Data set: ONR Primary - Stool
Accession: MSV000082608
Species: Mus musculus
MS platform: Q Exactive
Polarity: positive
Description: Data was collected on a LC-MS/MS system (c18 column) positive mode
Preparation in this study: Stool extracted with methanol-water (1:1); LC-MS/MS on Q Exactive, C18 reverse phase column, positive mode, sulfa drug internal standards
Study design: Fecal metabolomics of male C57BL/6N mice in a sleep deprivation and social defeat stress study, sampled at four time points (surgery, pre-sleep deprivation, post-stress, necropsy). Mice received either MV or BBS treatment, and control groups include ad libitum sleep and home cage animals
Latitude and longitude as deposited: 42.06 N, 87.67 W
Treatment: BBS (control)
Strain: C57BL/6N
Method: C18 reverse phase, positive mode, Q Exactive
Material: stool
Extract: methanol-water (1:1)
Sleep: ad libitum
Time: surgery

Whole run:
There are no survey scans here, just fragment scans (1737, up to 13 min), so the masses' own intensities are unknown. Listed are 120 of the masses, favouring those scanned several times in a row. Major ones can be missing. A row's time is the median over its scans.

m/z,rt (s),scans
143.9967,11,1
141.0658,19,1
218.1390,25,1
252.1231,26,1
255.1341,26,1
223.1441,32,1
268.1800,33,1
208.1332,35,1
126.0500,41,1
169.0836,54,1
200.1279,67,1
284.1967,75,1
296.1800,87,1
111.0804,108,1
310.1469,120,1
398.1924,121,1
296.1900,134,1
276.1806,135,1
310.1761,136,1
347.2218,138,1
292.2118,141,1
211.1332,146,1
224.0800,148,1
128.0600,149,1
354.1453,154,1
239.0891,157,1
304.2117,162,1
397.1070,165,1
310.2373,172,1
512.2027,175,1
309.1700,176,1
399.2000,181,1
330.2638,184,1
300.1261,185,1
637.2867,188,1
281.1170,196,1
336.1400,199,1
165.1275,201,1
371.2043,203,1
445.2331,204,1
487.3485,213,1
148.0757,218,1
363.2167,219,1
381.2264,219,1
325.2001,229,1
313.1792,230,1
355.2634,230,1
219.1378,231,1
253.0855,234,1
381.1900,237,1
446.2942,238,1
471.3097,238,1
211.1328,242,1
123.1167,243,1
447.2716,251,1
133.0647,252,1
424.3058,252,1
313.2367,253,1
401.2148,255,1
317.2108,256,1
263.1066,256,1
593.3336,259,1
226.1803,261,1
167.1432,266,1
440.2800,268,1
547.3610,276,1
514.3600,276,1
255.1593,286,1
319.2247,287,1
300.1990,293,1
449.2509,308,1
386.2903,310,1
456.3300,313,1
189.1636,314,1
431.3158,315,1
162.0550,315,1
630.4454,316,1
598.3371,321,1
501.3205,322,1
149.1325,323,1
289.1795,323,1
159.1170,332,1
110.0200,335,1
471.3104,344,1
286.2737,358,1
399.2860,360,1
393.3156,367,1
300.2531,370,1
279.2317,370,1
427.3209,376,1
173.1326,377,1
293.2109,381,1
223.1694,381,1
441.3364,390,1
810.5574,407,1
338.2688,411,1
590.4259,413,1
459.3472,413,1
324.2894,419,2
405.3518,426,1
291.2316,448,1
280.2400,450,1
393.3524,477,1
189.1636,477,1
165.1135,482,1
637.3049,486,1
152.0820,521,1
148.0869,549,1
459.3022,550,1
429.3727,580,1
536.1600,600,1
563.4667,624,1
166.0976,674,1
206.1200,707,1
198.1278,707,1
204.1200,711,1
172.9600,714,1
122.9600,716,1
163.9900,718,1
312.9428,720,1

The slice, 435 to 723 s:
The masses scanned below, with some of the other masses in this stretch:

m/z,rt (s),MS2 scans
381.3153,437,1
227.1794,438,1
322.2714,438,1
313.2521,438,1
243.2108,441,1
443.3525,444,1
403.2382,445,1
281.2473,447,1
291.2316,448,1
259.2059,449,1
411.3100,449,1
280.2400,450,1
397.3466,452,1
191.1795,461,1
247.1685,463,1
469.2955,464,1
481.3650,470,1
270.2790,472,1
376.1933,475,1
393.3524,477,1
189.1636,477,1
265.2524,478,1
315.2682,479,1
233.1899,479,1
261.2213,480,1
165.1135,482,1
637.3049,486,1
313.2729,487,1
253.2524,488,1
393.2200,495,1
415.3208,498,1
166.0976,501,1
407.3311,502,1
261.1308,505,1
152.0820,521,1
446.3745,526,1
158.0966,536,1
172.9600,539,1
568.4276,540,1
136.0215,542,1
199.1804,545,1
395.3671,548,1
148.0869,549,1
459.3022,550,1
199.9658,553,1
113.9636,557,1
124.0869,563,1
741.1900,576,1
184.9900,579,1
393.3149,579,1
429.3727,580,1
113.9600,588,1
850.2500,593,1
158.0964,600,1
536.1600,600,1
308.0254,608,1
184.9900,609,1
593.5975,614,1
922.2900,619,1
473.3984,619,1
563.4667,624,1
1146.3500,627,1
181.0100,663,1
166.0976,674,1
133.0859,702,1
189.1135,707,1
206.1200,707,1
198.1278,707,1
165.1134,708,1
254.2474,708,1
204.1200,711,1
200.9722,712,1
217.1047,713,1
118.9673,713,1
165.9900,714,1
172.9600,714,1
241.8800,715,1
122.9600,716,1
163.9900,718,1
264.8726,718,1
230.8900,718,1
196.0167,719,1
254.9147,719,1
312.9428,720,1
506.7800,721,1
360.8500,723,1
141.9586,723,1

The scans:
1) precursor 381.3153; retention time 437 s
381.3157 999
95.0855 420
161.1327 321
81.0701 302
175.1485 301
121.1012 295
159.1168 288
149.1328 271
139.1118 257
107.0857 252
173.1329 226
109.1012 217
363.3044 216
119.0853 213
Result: Ion formula C27H41O+; adduct and structure open. (p = 0.96). Likely class: Steroids and steroid derivatives.
Assigned peaks:
  81.0701 C6H9+
  95.0855 C7H11+
  107.0857 C8H11+
  109.1012 C8H13+
  119.0853 C9H11+
  121.1012 C9H13+
  139.1118 C9H15O+
  149.1328 C11H17+
  159.1168 C12H15+
  161.1327 C12H17+
  173.1329 C13H17+
  175.1485 C13H19+
  363.3044 C27H39+ (loss of H2O)
  381.3157 precursor

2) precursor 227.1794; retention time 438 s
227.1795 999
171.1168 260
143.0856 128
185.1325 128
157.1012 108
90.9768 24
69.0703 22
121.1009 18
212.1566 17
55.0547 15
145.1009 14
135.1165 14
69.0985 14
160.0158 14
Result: Ion formula C17H23+; adduct and structure open. (p = 1.00).
Assigned peaks:
  55.0547 C4H7+ (loss of C13H16)
  69.0703 C5H9+ (loss of C12H14)
  121.1009 C9H13+ (loss of C8H10)
  135.1165 C10H15+ (loss of C7H8)
  143.0856 C11H11+ (loss of C6H12)
  145.1009 C11H13+ (loss of C6H10)
  157.1012 C12H13+ (loss of C5H10)
  171.1168 C13H15+ (loss of C4H8)
  185.1325 C14H17+ (loss of C3H6)
  227.1795 precursor

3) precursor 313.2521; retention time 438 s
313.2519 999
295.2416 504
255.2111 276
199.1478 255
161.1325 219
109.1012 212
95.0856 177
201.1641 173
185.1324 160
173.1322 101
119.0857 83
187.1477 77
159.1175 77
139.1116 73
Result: Ion formula C22H33O+; adduct and structure open. (p = 0.98).
Assigned peaks:
  95.0856 C7H11+
  109.1012 C8H13+
  119.0857 C9H11+ (loss of C13H22O)
  139.1116 C9H15O+ (loss of C13H18)
  159.1175 C12H15+ (loss of C10H18O)
  161.1325 C12H17+ (loss of C10H16O)
  173.1322 C13H17+ (loss of C9H16O)
  185.1324 C14H17+ (loss of C8H16O)
  187.1477 C14H19+ (loss of C8H14O)
  199.1478 C15H19+ (loss of C7H14O)
  201.1641 C15H21+ (loss of C7H12O)
  255.2111 C19H27+ (loss of C3H6O)
  295.2416 C22H31+ (loss of H2O)
  313.2519 precursor
Structure candidates, most likely first:
  CC(C=O)C1CCC2C3=CC=C4CCCCC4(C)C3CCC21C as [M+H]+ 0.11
  CC(C=O)C1CCC2C3CC=C4CC(O)CCC4(C)C3CCC12C as [M+H-H2O]+ 0.08
  CC(=O)C1CCC2C3=CC=C4CC(C)CCC4(C)C3CCC12C as [M+H]+ 0.04
  CC(=O)C1C(C)CC2C3CCC4CC=CCC4(C)C3=CCC21C as [M+H]+ 0.04
  something else 0.73

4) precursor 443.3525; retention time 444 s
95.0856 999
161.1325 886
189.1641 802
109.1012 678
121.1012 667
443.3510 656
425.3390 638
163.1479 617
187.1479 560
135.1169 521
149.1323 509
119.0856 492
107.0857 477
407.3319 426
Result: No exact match. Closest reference: 22-Hydoxy-2-hopen-1-one, CC(C)(O)C1CCC2(C)C1CCC1(C)C2CCC2C3(C)C(=O)C=CC(C)(C)C3CCC21C ([M+H]+ 441.3727), shifted by +1.9793 (+O -CH2). (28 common, 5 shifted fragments) That gives C29H46O3 ([M+H]+). Treat the relationship as a lead only.
Assigned peaks:
  95.0856 C7H11+
  107.0857 C8H11+
  109.1012 C8H13+
  119.0856 C9H11+
  121.1012 C9H13+
  135.1169 C10H15+
  149.1323 C11H17+
  161.1325 C12H17+
  163.1479 C12H19+
  187.1479 C14H19+
  189.1641 C14H21+
  407.3319 C29H43O+ (loss of 2 H2O)
  443.3510 precursor

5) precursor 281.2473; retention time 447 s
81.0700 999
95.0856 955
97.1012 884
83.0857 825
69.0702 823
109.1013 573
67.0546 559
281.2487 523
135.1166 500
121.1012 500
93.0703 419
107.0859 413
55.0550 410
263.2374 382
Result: Ion formula C18H33O2+; adduct and structure open. (p = 1.00). Likely class: Fatty Acyls.
Assigned peaks:
  55.0550 C4H7+
  67.0546 C5H7+
  69.0702 C5H9+
  81.0700 C6H9+
  83.0857 C6H11+ (loss of C12H22O2)
  93.0703 C7H9+ (loss of C11H24O2)
  95.0856 C7H11+ (loss of C11H22O2)
  97.1012 C7H13+ (loss of C11H20O2)
  107.0859 C8H11+ (loss of C10H22O2)
  109.1013 C8H13+ (loss of C10H20O2)
  121.1012 C9H13+ (loss of C9H20O2)
  135.1166 C10H15+ (loss of C8H18O2)
  263.2374 C18H31O+ (loss of H2O)
  281.2487 precursor

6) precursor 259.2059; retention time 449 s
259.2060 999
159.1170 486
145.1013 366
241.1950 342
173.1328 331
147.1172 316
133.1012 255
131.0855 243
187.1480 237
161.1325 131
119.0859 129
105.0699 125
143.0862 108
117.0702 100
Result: Ion formula C18H27O+; adduct and structure open. (p = 1.00).
Assigned peaks:
  105.0699 C8H9+ (loss of C10H18O)
  117.0702 C9H9+ (loss of C9H18O)
  119.0859 C9H11+ (loss of C9H16O)
  131.0855 C10H11+ (loss of C8H16O)
  133.1012 C10H13+ (loss of C8H14O)
  143.0862 C11H11+ (loss of C7H16O)
  145.1013 C11H13+ (loss of C7H14O)
  147.1172 C11H15+ (loss of C7H12O)
  159.1170 C12H15+ (loss of C6H12O)
  161.1325 C12H17+ (loss of C6H10O)
  173.1328 C13H17+ (loss of C5H10O)
  187.1480 C14H19+ (loss of C4H8O)
  241.1950 C18H25+ (loss of H2O)
  259.2060 precursor

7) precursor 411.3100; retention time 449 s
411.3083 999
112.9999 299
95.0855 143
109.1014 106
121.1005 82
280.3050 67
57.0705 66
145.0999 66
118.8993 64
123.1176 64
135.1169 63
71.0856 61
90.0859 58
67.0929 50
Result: Tentative composition C24H43O5+.

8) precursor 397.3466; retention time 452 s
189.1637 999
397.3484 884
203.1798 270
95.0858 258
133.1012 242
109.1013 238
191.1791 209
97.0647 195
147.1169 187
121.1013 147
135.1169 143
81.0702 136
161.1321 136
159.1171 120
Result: Ion formula C28H45O+; adduct and structure open. (p = 0.97).
Assigned peaks:
  81.0702 C6H9+
  95.0858 C7H11+
  97.0647 C6H9O+
  109.1013 C8H13+
  121.1013 C9H13+
  133.1012 C10H13+
  135.1169 C10H15+
  147.1169 C11H15+
  159.1171 C12H15+
  161.1321 C12H17+
  189.1637 C14H21+
  191.1791 C14H23+
  203.1798 C15H23+ (loss of C13H22O)
  397.3484 precursor

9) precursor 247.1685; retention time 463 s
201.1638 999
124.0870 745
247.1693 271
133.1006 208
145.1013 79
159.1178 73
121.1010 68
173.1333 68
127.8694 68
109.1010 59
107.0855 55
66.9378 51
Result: Ion formula C16H23O2+; adduct and structure open. (p = 1.00).
Assigned peaks:
  107.0855 C8H11+ (loss of C8H12O2)
  109.1010 C8H13+ (loss of C8H10O2)
  121.1010 C9H13+ (loss of C7H10O2)
  133.1006 C10H13+ (loss of C6H10O2)
  145.1013 C11H13+ (loss of C5H10O2)
  159.1178 C12H15+ (loss of C4H8O2)
  173.1333 C13H17+ (loss of C3H6O2)
  201.1638 C15H21+ (loss of CH2O2)
  247.1693 precursor

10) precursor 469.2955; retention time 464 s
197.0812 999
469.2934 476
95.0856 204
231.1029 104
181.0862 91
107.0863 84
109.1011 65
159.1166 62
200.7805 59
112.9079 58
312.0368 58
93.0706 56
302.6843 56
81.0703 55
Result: Tentative composition C29H41O5+. (p = 0.50).
Assigned peaks:
  81.0703 C6H9+
  93.0706 C7H9+
  95.0856 C7H11+
  107.0863 C8H11+
  109.1011 C8H13+
  159.1166 C12H15+
  181.0862 C10H13O3+
  197.0812 C10H13O4+
  469.2934 precursor

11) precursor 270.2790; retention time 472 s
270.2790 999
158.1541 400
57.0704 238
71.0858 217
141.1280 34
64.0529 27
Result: Ion C17H36NO+, likely [M+H]+ of C17H35NO; structure open. (p = 0.97).
Assigned peaks:
  57.0704 C4H9+
  71.0858 C5H11+ (loss of C12H25NO)
  141.1280 C9H17O+ (loss of C8H19N)
  158.1541 C9H20NO+ (loss of C8H16)
  270.2790 precursor
Structure candidates for C17H35NO [M+H]+, most likely first:
  N,N-bis(2-ethylhexyl)formamide, CCCCC(CC)CN(C=O)CC(CC)CCCC 0.28
  N,N-dioctylformamide, CCCCCCCCN(C=O)CCCCCCCC 0.06
  N-octylnonanamide, CCCCCCCCNC(=O)CCCCCCCC 0.04
  something else 0.62

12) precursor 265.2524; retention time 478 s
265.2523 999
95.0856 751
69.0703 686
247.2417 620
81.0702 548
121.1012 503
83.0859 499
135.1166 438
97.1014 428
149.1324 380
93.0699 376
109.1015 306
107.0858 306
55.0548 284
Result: C18H34O2, seen as [M+H-H2O]+: FA 18:1. The chain is known only by its carbons and double bonds. Belongs to fatty acid.
Assigned peaks:
  55.0548 C4H7+
  69.0703 C5H9+ (loss of C13H24O)
  81.0702 C6H9+ (loss of C12H24O)
  83.0859 C6H11+ (loss of C12H22O)
  93.0699 C7H9+ (loss of C11H24O)
  95.0856 C7H11+ (loss of C11H22O)
  97.1014 C7H13+ (loss of C11H20O)
  107.0858 C8H11+ (loss of C10H22O)
  109.1015 C8H13+ (loss of C10H20O)
  121.1012 C9H13+ (loss of C9H20O)
  135.1166 C10H15+ (loss of C8H18O)
  149.1324 C11H17+ (loss of C7H16O)
  247.2417 C18H31+ (loss of H2O)
  265.2523 precursor

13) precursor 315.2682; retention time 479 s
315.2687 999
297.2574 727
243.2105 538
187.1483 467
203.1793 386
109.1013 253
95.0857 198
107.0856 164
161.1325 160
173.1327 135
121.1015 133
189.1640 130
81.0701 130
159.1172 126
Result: Ion formula C22H35O+; adduct and structure open. (p = 1.00). Likely class: Steroids and steroid derivatives.
Assigned peaks:
  81.0701 C6H9+
  95.0857 C7H11+
  107.0856 C8H11+
  109.1013 C8H13+
  121.1015 C9H13+ (loss of C13H22O)
  159.1172 C12H15+ (loss of C10H20O)
  161.1325 C12H17+ (loss of C10H18O)
  173.1327 C13H17+ (loss of C9H18O)
  187.1483 C14H19+ (loss of C8H16O)
  189.1640 C14H21+ (loss of C8H14O)
  203.1793 C15H23+ (loss of C7H12O)
  243.2105 C18H27+ (loss of C4H8O)
  297.2574 C22H33+ (loss of H2O)
  315.2687 precursor

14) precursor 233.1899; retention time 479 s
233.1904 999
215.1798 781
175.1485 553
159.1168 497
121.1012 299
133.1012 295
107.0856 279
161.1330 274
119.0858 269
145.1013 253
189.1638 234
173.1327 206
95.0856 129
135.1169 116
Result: Ion formula C16H25O+; adduct and structure open. (p = 1.00).
Assigned peaks:
  95.0856 C7H11+ (loss of C9H14O)
  107.0856 C8H11+ (loss of C8H14O)
  119.0858 C9H11+ (loss of C7H14O)
  121.1012 C9H13+ (loss of C7H12O)
  133.1012 C10H13+ (loss of C6H12O)
  135.1169 C10H15+ (loss of C6H10O)
  145.1013 C11H13+ (loss of C5H12O)
  159.1168 C12H15+ (loss of C4H10O)
  161.1330 C12H17+ (loss of C4H8O)
  173.1327 C13H17+ (loss of C3H8O)
  175.1485 C13H19+ (loss of C3H6O)
  189.1638 C14H21+ (loss of C2H4O)
  215.1798 C16H23+ (loss of H2O)
  233.1904 precursor

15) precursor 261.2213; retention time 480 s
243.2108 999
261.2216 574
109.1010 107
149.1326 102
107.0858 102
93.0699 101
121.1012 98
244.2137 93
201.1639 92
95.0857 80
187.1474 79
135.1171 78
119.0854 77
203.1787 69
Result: Ion formula C18H29O+; adduct and structure open. (p = 1.00). Likely class: Fatty Acyls.
Assigned peaks:
  93.0699 C7H9+ (loss of C11H20O)
  95.0857 C7H11+ (loss of C11H18O)
  107.0858 C8H11+ (loss of C10H18O)
  109.1010 C8H13+ (loss of C10H16O)
  119.0854 C9H11+ (loss of C9H18O)
  121.1012 C9H13+ (loss of C9H16O)
  135.1171 C10H15+ (loss of C8H14O)
  149.1326 C11H17+ (loss of C7H12O)
  187.1474 C14H19+ (loss of C4H10O)
  201.1639 C15H21+ (loss of C3H8O)
  203.1787 C15H23+ (loss of C3H6O)
  243.2108 C18H27+ (loss of H2O)
  261.2216 precursor

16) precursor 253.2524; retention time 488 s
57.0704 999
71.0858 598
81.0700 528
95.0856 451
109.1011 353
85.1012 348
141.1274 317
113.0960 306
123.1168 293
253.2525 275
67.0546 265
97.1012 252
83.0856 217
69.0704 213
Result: Ion formula C17H33O+; adduct and structure open. (p = 1.00). Likely class: Fatty Acyls.
Assigned peaks:
  57.0704 C4H9+ (loss of C13H24O)
  67.0546 C5H7+ (loss of C12H26O)
  69.0704 C5H9+ (loss of C12H24O)
  71.0858 C5H11+ (loss of C12H22O)
  81.0700 C6H9+ (loss of C11H24O)
  83.0856 C6H11+ (loss of C11H22O)
  85.1012 C6H13+ (loss of C11H20O)
  95.0856 C7H11+ (loss of C10H22O)
  97.1012 C7H13+ (loss of C10H20O)
  109.1011 C8H13+ (loss of C9H20O)
  113.0960 C7H13O+ (loss of C10H20)
  123.1168 C9H15+ (loss of C8H18O)
  141.1274 C9H17O+ (loss of C8H16)
  253.2525 precursor

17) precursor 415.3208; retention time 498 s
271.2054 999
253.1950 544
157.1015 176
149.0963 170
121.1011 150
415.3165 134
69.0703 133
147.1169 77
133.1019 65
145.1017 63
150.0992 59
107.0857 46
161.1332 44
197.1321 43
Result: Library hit: diosgenin; C27H42O3; [M+H]+; CC1CCC2(OC1)OC1CC3C4CC=C5CC(O)CCC5(C)C4CCC3(C)C1C2C. Compound class: Lipids and lipid-like molecules / Prenol lipids.
Assigned peaks:
  69.0703 C5H9+
  107.0857 C8H11+
  121.1011 C9H13+
  133.1019 C10H13+
  145.1017 C11H13+
  147.1169 C11H15+
  157.1015 C12H13+
  197.1321 C15H17+
  253.1950 C19H25+ (loss of C8H18O3)
  271.2054 C19H27O+ (loss of C8H16O2)
  415.3165 precursor

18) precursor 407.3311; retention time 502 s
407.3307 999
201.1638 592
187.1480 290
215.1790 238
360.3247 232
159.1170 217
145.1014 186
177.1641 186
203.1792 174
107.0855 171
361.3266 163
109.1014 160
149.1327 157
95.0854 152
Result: Ion formula C29H43O+; adduct and structure open. (p = 0.97).
Assigned peaks:
  95.0854 C7H11+
  107.0855 C8H11+
  109.1014 C8H13+
  145.1014 C11H13+
  149.1327 C11H17+
  159.1170 C12H15+
  177.1641 C13H21+
  187.1480 C14H19+
  201.1638 C15H21+
  203.1792 C15H23+
  215.1790 C16H23+ (loss of C13H20O)
  407.3307 precursor

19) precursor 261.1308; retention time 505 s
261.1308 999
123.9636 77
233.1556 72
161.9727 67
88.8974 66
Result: Tentative composition C16H21OS+. This scan alone may not settle the call.

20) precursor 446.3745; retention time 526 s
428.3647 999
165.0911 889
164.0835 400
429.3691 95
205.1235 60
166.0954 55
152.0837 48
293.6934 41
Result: Formula candidates: C27H48N3O2+ 0.85. Top candidate: [M+H]+ of C27H47N3O2. Assuming C27H48N3O2+: assigned ions: 428.3647 C27H46N3O+, 165.0911 C10H13O2+. Losses from the precursor: H2O to 428.3647.

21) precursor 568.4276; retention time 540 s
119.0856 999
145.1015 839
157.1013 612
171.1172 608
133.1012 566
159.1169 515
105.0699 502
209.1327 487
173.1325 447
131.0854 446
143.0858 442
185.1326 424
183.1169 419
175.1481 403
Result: Formula candidates: C36H59NO2P+ 0.16. Fragments with one fitting formula: 173.1325 C13H17+, 171.1172 C13H15+, 159.1169 C12H15+, 157.1013 C12H13+, 145.1015 C11H13+, 143.0858 C11H11+, 133.1012 C10H13+, 131.0854 C10H11+, 119.0856 C9H11+, 105.0699 C8H9+.

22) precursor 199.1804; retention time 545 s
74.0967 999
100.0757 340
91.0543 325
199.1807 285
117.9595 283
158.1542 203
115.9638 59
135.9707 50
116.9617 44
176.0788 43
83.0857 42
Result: Ion C11H23N2O+, likely [M+H]+ of C11H22N2O; structure open. (p = 0.95). Likely class: Organic carbonic acids and derivatives.
Assigned peaks:
  74.0967 C4H12N+ (loss of C7H11NO)
  83.0857 C6H11+ (loss of C5H12N2O)
  91.0543 C7H7+
  100.0757 C5H10NO+ (loss of C6H13N)
  158.1542 C9H20NO+ (loss of C2H3N)
  199.1807 precursor
Structure candidates for C11H22N2O [M+H]+, most likely first:
  3-cyclohexyl-1,1-diethylurea, CCN(CC)C(=O)NC1CCCCC1 0.38
  something else 0.62

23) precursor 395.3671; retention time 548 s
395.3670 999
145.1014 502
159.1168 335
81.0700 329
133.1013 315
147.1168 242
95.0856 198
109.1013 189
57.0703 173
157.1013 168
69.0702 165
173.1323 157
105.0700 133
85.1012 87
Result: Ion C29H47+, likely [M+H-2H2O]+ of C29H50O2; structure open. (p = 0.85). Likely class: Steroids and steroid derivatives.
Assigned peaks:
  57.0703 C4H9+
  69.0702 C5H9+
  81.0700 C6H9+
  85.1012 C6H13+
  95.0856 C7H11+
  105.0700 C8H9+
  109.1013 C8H13+
  133.1013 C10H13+
  145.1014 C11H13+
  147.1168 C11H15+
  157.1013 C12H13+
  159.1168 C12H15+
  173.1323 C13H17+
  395.3670 precursor

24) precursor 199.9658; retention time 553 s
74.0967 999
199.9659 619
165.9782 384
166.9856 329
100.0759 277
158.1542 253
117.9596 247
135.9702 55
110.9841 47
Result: Tentative composition C7H6NS3+. Some main peaks are unassigned, so the spectrum may be mixed.

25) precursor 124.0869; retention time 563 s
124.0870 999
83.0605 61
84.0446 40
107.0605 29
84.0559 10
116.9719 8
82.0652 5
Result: Ion formula C6H10N3+; adduct and structure open. (p = 1.00). Likely class: Diazines.
Assigned peaks:
  82.0652 C5H8N+ (loss of CH2N2)
  83.0605 C4H7N2+ (loss of C2H3N)
  84.0559 C3H6N3+ (loss of C3H4)
  107.0605 C6H7N2+ (loss of NH3)
  124.0870 precursor

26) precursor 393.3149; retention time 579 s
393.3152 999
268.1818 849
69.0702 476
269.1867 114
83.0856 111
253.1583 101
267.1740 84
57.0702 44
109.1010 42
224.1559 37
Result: Ion C28H41O+, likely [M+H]+ of C28H40O; structure open. (p = 0.70). Likely class: Steroids and steroid derivatives.
Assigned peaks:
  57.0702 C4H9+
  69.0702 C5H9+
  83.0856 C6H11+
  109.1010 C8H13+
  253.1583 C18H21O+ (loss of C10H20)
  267.1740 C19H23O+ (loss of C9H18)
  268.1818 C19H24O+•
  393.3152 precursor
Structure candidates for C28H40O [M+H]+, most likely first:
  CC(C)C(C)C=CC(C)C1CC=C2C3=C(CCC21C)C1(C)CCC(=O)C=C1CC3 (in silico) 0.10
  something else 0.90

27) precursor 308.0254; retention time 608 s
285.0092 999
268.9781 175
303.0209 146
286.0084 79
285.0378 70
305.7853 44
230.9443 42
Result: Likely siloxane background ion. (p = 0.95)

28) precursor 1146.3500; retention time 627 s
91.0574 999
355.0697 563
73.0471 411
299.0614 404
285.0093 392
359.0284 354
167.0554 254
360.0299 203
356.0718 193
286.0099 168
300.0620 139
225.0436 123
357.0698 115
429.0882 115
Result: Likely siloxane background ion. (p = 0.95)

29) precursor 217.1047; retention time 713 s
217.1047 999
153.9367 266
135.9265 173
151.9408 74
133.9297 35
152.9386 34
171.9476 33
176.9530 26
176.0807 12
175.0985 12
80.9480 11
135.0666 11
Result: Likely inorganic or metal-containing ion. This scan alone may not settle the call. (p = 0.78)

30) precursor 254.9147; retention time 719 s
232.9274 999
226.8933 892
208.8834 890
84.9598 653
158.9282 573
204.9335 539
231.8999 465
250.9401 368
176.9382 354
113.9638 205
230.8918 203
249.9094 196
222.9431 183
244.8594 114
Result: Likely inorganic or metal-containing ion. (p = 0.80)

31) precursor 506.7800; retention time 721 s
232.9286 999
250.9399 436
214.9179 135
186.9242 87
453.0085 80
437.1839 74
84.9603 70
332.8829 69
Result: Likely inorganic or metal-containing ion. (p = 0.80)

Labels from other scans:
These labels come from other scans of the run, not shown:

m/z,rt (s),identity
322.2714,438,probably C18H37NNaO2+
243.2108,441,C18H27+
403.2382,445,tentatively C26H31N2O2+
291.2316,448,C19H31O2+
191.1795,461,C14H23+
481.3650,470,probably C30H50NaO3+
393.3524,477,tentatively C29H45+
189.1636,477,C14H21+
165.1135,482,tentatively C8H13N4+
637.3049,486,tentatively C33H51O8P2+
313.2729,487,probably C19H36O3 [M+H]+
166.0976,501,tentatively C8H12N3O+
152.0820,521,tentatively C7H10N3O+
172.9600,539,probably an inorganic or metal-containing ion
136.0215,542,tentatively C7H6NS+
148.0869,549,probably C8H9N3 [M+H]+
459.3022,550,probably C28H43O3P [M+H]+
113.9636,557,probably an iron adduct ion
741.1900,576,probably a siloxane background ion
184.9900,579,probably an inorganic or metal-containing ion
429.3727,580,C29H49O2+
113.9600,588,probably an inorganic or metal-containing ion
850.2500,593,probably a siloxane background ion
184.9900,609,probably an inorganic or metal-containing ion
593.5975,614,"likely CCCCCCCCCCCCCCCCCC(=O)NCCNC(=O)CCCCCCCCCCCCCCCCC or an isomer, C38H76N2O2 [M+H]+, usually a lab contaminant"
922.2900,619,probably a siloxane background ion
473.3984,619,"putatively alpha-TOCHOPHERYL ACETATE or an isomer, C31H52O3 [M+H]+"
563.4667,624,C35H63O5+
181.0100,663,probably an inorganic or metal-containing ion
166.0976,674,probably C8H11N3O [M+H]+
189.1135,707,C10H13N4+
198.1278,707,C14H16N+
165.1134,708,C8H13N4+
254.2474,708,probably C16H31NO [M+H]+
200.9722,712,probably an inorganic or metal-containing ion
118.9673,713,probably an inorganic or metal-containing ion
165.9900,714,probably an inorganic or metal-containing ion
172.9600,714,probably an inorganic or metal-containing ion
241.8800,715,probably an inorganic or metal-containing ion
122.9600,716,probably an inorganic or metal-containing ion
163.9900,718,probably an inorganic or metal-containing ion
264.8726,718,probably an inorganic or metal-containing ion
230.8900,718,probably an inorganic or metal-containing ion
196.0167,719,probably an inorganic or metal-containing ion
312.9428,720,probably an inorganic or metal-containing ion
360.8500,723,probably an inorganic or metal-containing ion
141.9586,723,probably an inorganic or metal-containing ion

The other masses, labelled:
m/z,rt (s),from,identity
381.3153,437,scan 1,C27H41O+
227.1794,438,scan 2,C17H23+
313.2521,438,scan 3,C22H33O+
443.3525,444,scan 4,probably C29H46O3 [M+H]+
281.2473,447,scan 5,C18H33O2+
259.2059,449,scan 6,C18H27O+
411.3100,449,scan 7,tentatively C24H43O5+
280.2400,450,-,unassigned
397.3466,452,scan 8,C28H45O+
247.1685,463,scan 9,C16H23O2+
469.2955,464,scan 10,tentatively C29H41O5+
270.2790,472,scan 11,probably C17H35NO [M+H]+
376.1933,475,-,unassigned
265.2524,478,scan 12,"putatively FA 18:1, C18H34O2 [M+H-H2O]+"
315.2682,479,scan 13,C22H35O+
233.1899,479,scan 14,C16H25O+
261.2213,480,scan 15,C18H29O+
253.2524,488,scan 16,C17H33O+
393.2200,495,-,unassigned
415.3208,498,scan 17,"putatively diosgenin, C27H42O3 [M+H]+"
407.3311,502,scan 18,C29H43O+
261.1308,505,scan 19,tentatively C16H21OS+
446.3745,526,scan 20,unassigned
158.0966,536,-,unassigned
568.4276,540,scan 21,unassigned
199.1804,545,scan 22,probably C11H22N2O [M+H]+
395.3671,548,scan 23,probably C29H50O2 [M+H-2H2O]+
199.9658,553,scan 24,tentatively C7H6NS3+ (the spectrum may be mixed)
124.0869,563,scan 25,C6H10N3+
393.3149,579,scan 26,probably C28H40O [M+H]+
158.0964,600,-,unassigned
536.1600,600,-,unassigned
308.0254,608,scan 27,probably a siloxane background ion
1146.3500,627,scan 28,probably a siloxane background ion
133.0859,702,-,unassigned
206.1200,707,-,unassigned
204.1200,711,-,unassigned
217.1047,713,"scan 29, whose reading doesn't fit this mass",unassigned
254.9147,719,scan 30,probably an inorganic or metal-containing ion
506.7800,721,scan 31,probably an inorganic or metal-containing ion